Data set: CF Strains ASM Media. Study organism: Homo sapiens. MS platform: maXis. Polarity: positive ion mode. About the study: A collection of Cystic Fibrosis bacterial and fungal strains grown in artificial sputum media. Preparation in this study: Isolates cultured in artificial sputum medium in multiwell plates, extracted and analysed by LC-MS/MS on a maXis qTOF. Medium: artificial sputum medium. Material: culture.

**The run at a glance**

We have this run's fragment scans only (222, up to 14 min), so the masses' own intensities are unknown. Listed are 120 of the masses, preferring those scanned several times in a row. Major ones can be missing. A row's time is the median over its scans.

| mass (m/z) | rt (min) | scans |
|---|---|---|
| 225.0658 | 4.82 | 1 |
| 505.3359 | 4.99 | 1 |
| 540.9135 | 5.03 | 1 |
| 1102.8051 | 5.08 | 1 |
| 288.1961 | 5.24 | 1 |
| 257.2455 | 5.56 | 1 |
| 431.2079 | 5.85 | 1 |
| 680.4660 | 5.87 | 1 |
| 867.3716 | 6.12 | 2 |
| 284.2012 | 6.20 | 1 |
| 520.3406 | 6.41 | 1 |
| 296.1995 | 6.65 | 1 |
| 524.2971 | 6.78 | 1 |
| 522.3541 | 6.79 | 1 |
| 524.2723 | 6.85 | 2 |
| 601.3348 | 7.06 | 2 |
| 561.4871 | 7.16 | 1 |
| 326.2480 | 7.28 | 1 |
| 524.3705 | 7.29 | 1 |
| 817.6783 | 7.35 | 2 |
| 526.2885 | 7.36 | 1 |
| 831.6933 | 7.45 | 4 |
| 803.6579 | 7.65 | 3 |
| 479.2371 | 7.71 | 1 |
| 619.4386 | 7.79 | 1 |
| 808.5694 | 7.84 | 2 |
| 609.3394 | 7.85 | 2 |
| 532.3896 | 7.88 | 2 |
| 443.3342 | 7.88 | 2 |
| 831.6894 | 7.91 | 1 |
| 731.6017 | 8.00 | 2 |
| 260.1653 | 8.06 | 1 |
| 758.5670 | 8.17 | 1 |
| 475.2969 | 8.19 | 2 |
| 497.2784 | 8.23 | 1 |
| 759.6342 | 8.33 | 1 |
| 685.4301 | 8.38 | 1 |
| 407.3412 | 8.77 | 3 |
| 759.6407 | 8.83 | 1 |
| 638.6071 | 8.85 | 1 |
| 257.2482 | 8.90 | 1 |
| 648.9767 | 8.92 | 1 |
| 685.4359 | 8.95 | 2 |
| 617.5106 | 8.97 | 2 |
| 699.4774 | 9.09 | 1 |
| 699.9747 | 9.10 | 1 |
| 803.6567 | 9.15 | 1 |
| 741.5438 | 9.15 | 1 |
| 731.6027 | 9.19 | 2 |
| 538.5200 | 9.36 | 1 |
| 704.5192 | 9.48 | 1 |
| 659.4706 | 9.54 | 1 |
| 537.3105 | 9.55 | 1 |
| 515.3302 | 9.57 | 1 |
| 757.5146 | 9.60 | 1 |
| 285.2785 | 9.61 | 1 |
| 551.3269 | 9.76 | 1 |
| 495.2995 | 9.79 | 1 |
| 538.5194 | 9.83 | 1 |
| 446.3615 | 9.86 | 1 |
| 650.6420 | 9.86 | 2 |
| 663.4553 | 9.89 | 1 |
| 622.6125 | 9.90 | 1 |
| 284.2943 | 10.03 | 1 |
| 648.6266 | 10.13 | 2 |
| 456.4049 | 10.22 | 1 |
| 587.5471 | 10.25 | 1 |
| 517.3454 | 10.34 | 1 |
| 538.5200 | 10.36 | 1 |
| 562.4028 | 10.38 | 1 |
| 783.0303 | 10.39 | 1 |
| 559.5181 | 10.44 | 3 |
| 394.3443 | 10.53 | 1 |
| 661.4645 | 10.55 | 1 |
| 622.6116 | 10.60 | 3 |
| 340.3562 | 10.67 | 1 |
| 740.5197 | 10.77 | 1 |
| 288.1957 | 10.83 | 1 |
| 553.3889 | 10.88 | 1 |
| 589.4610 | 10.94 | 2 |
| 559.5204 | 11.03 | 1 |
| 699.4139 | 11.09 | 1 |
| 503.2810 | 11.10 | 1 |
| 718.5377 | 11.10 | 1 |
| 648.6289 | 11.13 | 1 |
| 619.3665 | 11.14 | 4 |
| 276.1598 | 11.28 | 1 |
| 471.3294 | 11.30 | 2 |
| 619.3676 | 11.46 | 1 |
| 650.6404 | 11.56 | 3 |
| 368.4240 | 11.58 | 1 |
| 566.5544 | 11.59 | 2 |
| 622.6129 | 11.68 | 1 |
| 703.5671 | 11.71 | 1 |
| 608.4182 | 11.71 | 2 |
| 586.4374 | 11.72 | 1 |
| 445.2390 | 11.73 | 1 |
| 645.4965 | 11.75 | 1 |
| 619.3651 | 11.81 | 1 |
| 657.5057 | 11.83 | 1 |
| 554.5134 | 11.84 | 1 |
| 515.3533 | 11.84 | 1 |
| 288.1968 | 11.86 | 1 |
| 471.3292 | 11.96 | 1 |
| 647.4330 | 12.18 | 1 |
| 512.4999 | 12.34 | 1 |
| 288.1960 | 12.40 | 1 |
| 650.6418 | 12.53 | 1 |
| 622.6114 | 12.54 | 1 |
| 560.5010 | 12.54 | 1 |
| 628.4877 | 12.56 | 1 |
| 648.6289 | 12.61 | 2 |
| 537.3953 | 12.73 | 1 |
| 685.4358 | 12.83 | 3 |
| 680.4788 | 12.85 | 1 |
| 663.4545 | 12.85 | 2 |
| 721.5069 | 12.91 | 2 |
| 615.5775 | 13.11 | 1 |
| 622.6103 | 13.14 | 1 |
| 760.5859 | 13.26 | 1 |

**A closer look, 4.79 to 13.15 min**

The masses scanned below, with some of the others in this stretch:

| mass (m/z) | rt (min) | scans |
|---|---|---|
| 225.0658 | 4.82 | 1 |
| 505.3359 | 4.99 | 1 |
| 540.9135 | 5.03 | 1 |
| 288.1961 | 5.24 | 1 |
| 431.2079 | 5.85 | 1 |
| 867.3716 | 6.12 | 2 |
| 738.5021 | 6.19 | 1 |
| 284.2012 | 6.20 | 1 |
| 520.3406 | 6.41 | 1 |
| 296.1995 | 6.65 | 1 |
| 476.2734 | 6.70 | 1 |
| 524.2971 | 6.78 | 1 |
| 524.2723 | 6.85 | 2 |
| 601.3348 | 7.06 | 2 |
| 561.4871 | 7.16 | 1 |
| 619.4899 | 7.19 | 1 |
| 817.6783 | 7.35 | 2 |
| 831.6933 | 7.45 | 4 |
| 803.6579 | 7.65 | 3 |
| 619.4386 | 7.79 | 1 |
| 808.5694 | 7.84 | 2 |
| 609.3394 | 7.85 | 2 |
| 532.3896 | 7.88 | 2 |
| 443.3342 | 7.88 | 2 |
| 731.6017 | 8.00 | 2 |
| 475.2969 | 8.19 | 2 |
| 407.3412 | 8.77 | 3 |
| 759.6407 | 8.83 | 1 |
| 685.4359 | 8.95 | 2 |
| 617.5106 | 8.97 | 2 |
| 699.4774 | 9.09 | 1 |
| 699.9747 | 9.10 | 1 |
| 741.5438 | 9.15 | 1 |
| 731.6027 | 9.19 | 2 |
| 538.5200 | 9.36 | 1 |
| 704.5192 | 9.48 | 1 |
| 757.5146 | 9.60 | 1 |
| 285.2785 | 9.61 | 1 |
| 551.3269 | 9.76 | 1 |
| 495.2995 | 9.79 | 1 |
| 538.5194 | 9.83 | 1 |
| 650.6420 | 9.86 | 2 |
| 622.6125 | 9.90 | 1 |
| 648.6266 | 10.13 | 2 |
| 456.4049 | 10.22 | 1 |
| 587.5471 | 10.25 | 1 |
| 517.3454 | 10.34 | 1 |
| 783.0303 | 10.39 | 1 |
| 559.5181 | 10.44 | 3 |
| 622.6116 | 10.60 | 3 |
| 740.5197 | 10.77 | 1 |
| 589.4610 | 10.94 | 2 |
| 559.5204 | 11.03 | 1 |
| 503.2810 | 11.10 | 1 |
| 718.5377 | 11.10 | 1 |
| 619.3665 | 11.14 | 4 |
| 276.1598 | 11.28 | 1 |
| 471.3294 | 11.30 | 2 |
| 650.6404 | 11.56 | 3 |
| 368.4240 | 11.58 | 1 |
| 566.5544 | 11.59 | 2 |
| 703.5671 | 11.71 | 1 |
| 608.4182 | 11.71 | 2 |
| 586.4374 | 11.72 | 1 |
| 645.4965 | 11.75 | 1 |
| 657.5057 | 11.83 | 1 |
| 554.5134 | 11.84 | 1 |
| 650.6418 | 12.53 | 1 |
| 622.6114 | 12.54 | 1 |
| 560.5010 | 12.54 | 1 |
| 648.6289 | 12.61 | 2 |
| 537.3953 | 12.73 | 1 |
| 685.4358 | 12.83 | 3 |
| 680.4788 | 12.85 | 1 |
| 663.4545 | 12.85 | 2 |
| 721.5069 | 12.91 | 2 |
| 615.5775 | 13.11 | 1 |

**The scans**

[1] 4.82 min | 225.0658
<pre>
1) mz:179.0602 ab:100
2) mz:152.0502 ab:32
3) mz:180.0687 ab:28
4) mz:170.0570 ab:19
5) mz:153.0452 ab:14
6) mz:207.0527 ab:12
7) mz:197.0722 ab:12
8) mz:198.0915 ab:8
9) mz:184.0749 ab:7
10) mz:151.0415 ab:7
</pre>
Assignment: Tentatively phenazine-1-carboxylic acid, O=C(O)c1cccc2nc3ccccc3nc12 (C13H8N2O2, [M+H]+). This scan alone may not settle the call.
Ranked candidates for C13H8N2O2 [M+H]+:
  phenazine-1-carboxylic acid, O=C(O)c1cccc2nc3ccccc3nc12, p=0.58
  other, p=0.42
Peaks:
  197.0722 = C12H9N2O+ (loss of CO)
  179.0602 = C12H7N2+ (loss of CH2O2)
  152.0502 = C11H6N+ (loss of C2H3NO2)

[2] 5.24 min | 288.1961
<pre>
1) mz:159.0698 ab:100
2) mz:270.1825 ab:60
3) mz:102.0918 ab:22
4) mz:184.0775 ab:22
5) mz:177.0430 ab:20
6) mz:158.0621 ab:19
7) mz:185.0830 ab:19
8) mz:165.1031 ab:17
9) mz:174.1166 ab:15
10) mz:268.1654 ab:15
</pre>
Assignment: Composition C18H26NO2+; not identified further. Much of the strong signal is not assigned to this ion.

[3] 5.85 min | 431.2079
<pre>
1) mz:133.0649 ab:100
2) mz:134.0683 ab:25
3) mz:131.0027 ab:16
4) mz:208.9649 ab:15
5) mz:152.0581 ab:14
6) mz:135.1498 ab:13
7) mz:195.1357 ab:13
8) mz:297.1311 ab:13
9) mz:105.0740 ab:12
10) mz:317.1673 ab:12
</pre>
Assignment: Composition C24H31O7+; not identified further. This scan alone may not settle the call. Much of the strong signal is not assigned to this ion.

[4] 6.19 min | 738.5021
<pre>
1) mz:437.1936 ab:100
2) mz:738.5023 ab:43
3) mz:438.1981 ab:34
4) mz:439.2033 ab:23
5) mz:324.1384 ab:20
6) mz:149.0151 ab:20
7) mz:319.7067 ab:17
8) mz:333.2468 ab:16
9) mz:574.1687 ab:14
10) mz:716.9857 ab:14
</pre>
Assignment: Tentative composition C41H73NO8P+. This scan alone may not settle the call.

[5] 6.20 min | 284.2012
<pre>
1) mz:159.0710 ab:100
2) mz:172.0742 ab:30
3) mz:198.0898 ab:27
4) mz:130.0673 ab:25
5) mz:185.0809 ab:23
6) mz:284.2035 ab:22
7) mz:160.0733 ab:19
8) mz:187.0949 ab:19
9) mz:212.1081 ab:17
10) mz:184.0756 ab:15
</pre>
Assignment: Ion C19H26NO+, likely [M+H]+ of C19H25NO; structure open. Much of the strong signal is not assigned to this ion.

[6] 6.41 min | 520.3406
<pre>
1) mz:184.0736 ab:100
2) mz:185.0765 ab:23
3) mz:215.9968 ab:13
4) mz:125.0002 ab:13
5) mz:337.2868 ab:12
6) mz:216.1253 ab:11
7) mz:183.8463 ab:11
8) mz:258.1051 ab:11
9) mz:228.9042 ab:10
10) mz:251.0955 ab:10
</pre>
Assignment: A weak lead: LPC 18:2, C26H50NO7P, [M+H]+.
Peaks:
  184.0736 = C5H15NO4P+
  125.0002 = C2H6O4P+

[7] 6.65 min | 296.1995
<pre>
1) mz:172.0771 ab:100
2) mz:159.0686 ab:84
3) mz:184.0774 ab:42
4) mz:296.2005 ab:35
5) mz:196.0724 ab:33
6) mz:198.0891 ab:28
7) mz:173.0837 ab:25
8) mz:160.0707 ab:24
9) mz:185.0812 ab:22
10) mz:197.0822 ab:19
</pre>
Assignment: Tentative composition C20H26NO+.
Peaks:
  296.2005 = precursor
  172.0771 = C11H10NO+ (loss of C9H16)

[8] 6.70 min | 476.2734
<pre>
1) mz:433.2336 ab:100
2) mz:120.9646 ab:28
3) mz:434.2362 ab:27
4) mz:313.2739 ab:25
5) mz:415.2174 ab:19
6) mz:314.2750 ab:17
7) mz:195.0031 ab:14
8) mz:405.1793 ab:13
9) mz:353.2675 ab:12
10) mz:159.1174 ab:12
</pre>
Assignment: A weak lead: LPE 16:0, C21H44NO7P, [M+Na]+.
Peaks:
  433.2336 = C19H39NaO7P+ (loss of C2H5N)
  353.2675 = C19H38NaO4+ (loss of C2H6NO3P)
  313.2739 = C19H37O3+ (loss of C2H7NNaO4P)
  195.0031 = C3H9NaO6P+
  159.1174 = C12H15+

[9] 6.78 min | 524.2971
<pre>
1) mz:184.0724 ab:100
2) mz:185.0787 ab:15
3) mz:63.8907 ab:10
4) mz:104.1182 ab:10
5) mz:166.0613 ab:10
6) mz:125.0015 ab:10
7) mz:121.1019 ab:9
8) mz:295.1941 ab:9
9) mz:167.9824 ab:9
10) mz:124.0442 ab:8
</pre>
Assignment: A weak lead: PC 16:1;O, C24H46NO9P, [M+H]+.
Peaks:
  184.0724 = C5H15NO4P+
  121.1019 = C9H13+

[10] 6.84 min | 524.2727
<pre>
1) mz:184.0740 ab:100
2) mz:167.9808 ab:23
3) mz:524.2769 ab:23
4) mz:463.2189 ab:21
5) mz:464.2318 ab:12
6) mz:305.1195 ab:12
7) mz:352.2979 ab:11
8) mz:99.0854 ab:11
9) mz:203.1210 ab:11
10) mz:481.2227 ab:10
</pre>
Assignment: No confident formula. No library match.

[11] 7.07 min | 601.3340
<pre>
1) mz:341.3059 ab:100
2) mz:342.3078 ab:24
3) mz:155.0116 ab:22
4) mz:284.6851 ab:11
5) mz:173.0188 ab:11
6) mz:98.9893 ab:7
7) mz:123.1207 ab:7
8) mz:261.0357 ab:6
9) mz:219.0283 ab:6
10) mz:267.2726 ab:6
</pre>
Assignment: Likely the lipid LPI 18:0 (C27H53O12P, [M+H]+).
Peaks:
  341.3059 = C21H41O3+

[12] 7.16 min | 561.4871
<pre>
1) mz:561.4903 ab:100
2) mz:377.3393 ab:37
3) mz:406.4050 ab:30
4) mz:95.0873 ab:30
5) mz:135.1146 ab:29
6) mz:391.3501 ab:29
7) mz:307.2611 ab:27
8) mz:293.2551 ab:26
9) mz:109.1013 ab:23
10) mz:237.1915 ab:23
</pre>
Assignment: Tentative composition C36H65O4+. Much of the strong signal is not assigned to this ion.

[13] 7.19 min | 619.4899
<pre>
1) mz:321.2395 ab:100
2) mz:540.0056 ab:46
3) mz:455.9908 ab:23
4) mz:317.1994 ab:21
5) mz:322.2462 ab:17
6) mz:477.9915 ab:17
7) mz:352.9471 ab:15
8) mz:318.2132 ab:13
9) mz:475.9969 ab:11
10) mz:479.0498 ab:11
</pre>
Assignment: Composition C36H68NaO6+; not identified further. This scan alone may not settle the call. Much of the strong signal is not assigned to this ion.

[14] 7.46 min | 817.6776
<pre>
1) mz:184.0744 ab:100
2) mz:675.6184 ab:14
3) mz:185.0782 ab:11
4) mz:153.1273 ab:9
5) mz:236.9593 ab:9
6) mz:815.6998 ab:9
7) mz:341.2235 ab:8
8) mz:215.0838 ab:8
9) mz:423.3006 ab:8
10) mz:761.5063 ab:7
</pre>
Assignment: Tentative composition C46H94N2O7P+.
Peaks:
  153.1273 = C10H17O+

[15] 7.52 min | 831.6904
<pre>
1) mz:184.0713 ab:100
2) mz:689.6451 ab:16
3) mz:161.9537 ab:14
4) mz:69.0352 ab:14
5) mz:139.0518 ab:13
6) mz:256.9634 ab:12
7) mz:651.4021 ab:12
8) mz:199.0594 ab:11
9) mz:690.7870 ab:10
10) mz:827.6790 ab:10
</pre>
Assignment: Tentative composition C47H96N2O7P+. This scan alone may not settle the call.

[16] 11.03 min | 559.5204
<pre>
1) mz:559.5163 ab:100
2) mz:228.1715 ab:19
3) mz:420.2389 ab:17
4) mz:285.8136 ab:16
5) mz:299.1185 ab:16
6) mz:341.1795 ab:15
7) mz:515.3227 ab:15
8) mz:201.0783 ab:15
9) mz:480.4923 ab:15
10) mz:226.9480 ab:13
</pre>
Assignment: Tentative composition C34H68N2NaO2+. This ion alone may not settle the call.

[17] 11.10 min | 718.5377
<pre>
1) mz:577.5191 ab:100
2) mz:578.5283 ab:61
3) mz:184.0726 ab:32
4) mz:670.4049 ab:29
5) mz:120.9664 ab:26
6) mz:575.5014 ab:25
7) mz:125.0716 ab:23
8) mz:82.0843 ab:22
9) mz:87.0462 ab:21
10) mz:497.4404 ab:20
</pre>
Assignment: Composition C39H77NO8P+; not identified further.

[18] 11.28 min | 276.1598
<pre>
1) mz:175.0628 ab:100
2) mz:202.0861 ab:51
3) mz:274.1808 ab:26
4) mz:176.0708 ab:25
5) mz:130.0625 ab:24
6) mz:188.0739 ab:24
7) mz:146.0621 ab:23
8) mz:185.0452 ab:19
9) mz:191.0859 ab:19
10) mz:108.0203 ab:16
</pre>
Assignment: Ion C16H22NO3+, likely [M+H]+ of C16H21NO3; structure open.
Peaks:
  202.0861 = C12H12NO2+ (loss of C4H10O)
  191.0859 = C15H11+
  176.0708 = C10H10NO2+ (loss of C6H12O)

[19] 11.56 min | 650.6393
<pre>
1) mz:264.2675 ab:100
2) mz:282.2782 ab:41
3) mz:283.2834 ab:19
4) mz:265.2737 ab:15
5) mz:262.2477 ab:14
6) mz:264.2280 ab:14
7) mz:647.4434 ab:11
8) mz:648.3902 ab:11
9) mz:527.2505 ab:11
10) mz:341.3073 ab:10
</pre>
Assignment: A weak lead: Cer 42:1;O2, C42H83NO3, [M+H]+. This scan alone may not settle the call.
Peaks:
  282.2782 = C18H36NO+
  264.2675 = C18H34N+

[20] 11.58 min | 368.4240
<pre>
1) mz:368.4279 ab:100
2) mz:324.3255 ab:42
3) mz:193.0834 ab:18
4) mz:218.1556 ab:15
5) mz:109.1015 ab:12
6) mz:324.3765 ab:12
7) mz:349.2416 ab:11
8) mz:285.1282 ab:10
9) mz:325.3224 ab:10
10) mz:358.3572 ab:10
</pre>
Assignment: Tentative composition C25H54N+. This scan alone may not settle the call.

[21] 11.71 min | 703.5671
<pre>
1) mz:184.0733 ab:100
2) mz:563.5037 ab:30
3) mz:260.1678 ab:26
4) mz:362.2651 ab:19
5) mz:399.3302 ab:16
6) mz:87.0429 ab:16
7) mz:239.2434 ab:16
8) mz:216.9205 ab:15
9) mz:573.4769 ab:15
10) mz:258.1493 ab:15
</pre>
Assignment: Low-mass fragments fit 87.0429 C4H7O2+. No confident formula. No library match.

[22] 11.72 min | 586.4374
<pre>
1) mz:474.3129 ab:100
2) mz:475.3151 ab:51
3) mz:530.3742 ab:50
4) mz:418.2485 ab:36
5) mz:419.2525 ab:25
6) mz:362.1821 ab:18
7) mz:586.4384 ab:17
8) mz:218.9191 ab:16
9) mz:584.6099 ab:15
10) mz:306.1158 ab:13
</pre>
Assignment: Tentative composition C38H56N3O2+. This scan alone may not settle the call.
Peaks:
  586.4384 = precursor
  530.3742 = C34H48N3O2+ (loss of C4H8)
  474.3129 = C30H40N3O2+ (loss of C8H16)
  418.2485 = C26H32N3O2+ (loss of C12H24)

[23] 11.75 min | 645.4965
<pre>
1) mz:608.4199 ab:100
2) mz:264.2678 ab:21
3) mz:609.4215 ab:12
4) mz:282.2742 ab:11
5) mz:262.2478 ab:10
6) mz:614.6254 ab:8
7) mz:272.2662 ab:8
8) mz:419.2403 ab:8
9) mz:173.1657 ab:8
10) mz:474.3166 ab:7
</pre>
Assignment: Tentative composition C35H70N2O6P+. Much of the strong signal is not assigned to this ion.

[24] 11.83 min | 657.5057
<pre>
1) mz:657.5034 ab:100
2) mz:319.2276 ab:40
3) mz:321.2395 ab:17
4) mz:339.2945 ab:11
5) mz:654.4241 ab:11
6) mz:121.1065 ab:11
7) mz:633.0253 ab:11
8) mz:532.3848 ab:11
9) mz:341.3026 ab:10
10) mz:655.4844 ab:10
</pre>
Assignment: Tentative composition C39H70NaO6+. This scan alone may not settle the call.

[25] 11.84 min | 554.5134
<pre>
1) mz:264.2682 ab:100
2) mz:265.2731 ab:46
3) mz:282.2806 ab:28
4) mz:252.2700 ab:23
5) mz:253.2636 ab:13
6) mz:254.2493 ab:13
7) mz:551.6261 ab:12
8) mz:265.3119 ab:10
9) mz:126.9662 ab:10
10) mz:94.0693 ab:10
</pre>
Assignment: Likely the lipid Cer 34:1;O3 (C34H67NO4, [M+H]+).
Peaks:
  282.2806 = C18H36NO+
  264.2682 = C18H34N+
  254.2493 = C16H32NO+
  252.2700 = C17H34N+

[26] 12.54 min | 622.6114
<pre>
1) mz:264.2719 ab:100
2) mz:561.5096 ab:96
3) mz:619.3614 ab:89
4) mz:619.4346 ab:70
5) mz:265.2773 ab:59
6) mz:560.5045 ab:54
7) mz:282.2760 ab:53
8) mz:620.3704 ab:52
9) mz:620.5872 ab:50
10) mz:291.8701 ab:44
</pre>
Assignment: Tentative composition C40H80NO3+. Much of the strong signal is not assigned to this ion.

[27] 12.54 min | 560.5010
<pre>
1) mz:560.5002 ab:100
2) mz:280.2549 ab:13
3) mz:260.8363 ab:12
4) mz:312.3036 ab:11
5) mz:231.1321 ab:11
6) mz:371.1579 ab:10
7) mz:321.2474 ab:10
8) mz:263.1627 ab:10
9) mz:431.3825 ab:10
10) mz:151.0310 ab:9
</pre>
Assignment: Composition C34H67NNaO3+; not identified further. This ion alone may not settle the call.

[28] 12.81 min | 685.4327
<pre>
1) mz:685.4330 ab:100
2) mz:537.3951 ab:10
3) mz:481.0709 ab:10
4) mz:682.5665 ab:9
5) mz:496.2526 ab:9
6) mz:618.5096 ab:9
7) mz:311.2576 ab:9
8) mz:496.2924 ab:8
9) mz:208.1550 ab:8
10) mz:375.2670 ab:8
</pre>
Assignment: Tentative composition C42H63NaO4P+. This ion alone may not settle the call.

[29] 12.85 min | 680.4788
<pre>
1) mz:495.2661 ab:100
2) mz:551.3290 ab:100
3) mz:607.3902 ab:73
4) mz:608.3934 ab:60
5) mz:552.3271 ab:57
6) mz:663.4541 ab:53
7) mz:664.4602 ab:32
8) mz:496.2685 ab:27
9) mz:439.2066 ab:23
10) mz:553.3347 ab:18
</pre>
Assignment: Tentative composition C42H67NO4P+.
Peaks:
  663.4541 = C42H64O4P+ (loss of NH3)
  607.3902 = C38H56O4P+ (loss of C4H11N)
  552.3271 = C33H47NO4P+ (loss of C9H20)
  551.3290 = C34H48O4P+ (loss of C8H19N)
  495.2661 = C30H40O4P+ (loss of C12H27N)
  439.2066 = C26H32O4P+

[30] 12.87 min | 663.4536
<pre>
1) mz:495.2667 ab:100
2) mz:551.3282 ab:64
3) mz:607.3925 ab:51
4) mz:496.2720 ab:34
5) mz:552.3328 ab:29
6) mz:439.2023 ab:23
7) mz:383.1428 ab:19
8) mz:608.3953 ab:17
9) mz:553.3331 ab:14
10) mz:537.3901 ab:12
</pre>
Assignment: [M+H]+ of C42H63O4P. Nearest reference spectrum Tris(2,4-di-tert-butylphenyl)phosphate, CC(C)(C)c1ccc(OP(=O)(Oc2ccc(C(C)(C)C)cc2C(C)(C)C)Oc2ccc(C(C)(C)C)cc2C(C)(C)C)c(C(C)(C)C)c1; the fit is partial, so an isomer is as likely.
Peaks:
  607.3925 = C38H56O4P+ (loss of C4H8)
  551.3282 = C34H48O4P+ (loss of C8H16)
  495.2667 = C30H40O4P+ (loss of C12H24)
  439.2023 = C26H32O4P+
  383.1428 = C22H24O4P+

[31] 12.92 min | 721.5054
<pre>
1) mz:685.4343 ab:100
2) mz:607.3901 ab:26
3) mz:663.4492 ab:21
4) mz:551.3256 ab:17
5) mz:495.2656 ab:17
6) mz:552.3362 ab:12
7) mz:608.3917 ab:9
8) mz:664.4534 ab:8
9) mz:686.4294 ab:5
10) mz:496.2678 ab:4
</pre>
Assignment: Tentative composition C44H70N2O4P+. This ion alone may not settle the call. Much of the strong signal is not assigned to this ion.

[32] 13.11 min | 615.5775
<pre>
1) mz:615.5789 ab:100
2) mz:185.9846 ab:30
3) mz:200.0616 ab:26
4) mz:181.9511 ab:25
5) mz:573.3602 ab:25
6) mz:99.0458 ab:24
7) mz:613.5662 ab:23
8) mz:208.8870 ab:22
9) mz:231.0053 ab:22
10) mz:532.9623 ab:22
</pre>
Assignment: Tentative composition C38H76N2NaO2+. This ion alone may not settle the call. Much of the strong signal is not assigned to this ion.

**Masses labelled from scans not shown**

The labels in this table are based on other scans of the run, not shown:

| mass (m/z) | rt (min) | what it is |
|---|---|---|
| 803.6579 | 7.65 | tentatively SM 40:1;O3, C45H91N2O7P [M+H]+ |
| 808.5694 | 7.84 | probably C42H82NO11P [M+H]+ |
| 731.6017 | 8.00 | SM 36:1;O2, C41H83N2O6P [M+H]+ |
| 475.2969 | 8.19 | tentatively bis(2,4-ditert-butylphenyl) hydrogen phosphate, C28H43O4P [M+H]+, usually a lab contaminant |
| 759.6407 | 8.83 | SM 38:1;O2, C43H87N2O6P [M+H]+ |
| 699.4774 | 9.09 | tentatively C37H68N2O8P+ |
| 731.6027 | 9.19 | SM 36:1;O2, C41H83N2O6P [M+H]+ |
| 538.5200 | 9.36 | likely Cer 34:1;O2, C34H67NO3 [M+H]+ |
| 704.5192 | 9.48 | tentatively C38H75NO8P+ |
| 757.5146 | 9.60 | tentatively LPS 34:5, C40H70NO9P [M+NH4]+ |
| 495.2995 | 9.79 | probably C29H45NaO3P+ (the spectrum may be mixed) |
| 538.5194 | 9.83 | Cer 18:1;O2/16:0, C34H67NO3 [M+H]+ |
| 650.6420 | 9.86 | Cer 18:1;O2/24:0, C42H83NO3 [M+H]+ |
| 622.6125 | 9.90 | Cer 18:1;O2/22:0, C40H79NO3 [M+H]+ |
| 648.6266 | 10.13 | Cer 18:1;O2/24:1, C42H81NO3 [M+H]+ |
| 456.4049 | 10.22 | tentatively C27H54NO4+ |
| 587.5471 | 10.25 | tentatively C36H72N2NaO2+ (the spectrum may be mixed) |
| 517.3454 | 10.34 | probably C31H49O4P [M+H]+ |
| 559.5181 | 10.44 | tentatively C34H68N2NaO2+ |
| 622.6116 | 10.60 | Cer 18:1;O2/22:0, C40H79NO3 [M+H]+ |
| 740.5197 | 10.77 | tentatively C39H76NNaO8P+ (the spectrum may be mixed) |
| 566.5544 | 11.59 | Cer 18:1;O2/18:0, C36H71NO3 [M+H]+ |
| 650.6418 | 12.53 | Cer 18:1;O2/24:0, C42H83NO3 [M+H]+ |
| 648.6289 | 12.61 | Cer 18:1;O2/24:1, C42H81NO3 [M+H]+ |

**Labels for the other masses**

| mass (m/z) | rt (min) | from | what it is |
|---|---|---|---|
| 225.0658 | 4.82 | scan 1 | tentatively phenazine-1-carboxylic acid, C13H8N2O2 [M+H]+ |
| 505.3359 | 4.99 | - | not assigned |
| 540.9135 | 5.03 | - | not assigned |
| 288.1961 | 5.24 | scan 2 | probably C18H26NO2+ (the spectrum may be mixed) |
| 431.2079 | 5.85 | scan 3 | probably C24H31O7+ (the spectrum may be mixed) |
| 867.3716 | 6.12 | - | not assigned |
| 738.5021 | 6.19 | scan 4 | tentatively C41H73NO8P+ |
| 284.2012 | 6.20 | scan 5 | probably C19H25NO [M+H]+ (the spectrum may be mixed) |
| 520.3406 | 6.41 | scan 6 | tentatively LPC 18:2, C26H50NO7P [M+H]+ |
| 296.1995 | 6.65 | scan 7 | tentatively C20H26NO+ |
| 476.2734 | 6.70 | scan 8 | tentatively LPE 16:0, C21H44NO7P [M+Na]+ |
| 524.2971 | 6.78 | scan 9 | tentatively PC 16:1;O, C24H46NO9P [M+H]+ |
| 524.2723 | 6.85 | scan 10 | not assigned |
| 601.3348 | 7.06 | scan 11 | likely LPI 18:0, C27H53O12P [M+H]+ |
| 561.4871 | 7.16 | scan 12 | tentatively C36H65O4+ (the spectrum may be mixed) |
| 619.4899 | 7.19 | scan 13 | probably C36H68NaO6+ (the spectrum may be mixed) |
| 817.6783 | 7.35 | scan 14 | tentatively C46H94N2O7P+ |
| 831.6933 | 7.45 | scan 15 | tentatively C47H96N2O7P+ |
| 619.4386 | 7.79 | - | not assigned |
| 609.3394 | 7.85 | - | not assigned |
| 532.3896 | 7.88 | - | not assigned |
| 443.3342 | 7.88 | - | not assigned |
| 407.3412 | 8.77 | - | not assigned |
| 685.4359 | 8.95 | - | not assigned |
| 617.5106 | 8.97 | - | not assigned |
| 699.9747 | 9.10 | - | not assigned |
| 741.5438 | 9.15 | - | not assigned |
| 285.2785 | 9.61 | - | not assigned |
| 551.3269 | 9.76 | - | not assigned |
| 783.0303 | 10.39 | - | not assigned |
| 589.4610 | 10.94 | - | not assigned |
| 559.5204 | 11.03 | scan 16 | tentatively C34H68N2NaO2+ |
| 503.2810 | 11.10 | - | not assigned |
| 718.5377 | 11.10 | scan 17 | probably C39H77NO8P+ |
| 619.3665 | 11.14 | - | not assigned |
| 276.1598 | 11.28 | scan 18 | probably C16H21NO3 [M+H]+ |
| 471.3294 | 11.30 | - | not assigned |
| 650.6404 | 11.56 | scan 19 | tentatively Cer 42:1;O2, C42H83NO3 [M+H]+ |
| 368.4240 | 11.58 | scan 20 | tentatively C25H54N+ |
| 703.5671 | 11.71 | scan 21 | not assigned |
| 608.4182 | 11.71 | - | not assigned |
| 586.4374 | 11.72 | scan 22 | tentatively C38H56N3O2+ |
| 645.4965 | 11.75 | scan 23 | tentatively C35H70N2O6P+ (the spectrum may be mixed) |
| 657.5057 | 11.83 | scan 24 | tentatively C39H70NaO6+ |
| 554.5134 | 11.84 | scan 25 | likely Cer 34:1;O3, C34H67NO4 [M+H]+ |
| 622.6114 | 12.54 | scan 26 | tentatively C40H80NO3+ (the spectrum may be mixed) |
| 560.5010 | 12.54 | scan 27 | probably C34H67NNaO3+ |
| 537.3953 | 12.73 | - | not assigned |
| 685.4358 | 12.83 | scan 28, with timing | probably [M+Na]+ of the molecule that gives 663.4545 (tentatively Tris(2,4-di-tert-butylphenyl)phosphate or an isomer), usually a lab contaminant |
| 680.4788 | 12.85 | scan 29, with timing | probably [M+NH4]+ of the molecule that gives 663.4545 (tentatively Tris(2,4-di-tert-butylphenyl)phosphate or an isomer), usually a lab contaminant |
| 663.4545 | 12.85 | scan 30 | tentatively Tris(2,4-di-tert-butylphenyl)phosphate or an isomer, C42H63O4P [M+H]+, usually a lab contaminant |
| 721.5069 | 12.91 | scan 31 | tentatively C44H70N2O4P+ (the spectrum may be mixed) |
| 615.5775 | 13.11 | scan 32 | tentatively C38H76N2NaO2+ (the spectrum may be mixed) |

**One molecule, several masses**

- At 12.85 min, 3 masses probably come from one molecule, tentatively Tris(2,4-di-tert-butylphenyl)phosphate or an isomer (C42H63O4P), usually a lab contaminant: 663.4545 [M+H]+, 685.4358 [M+Na]+ and 680.4788 [M+NH4]+.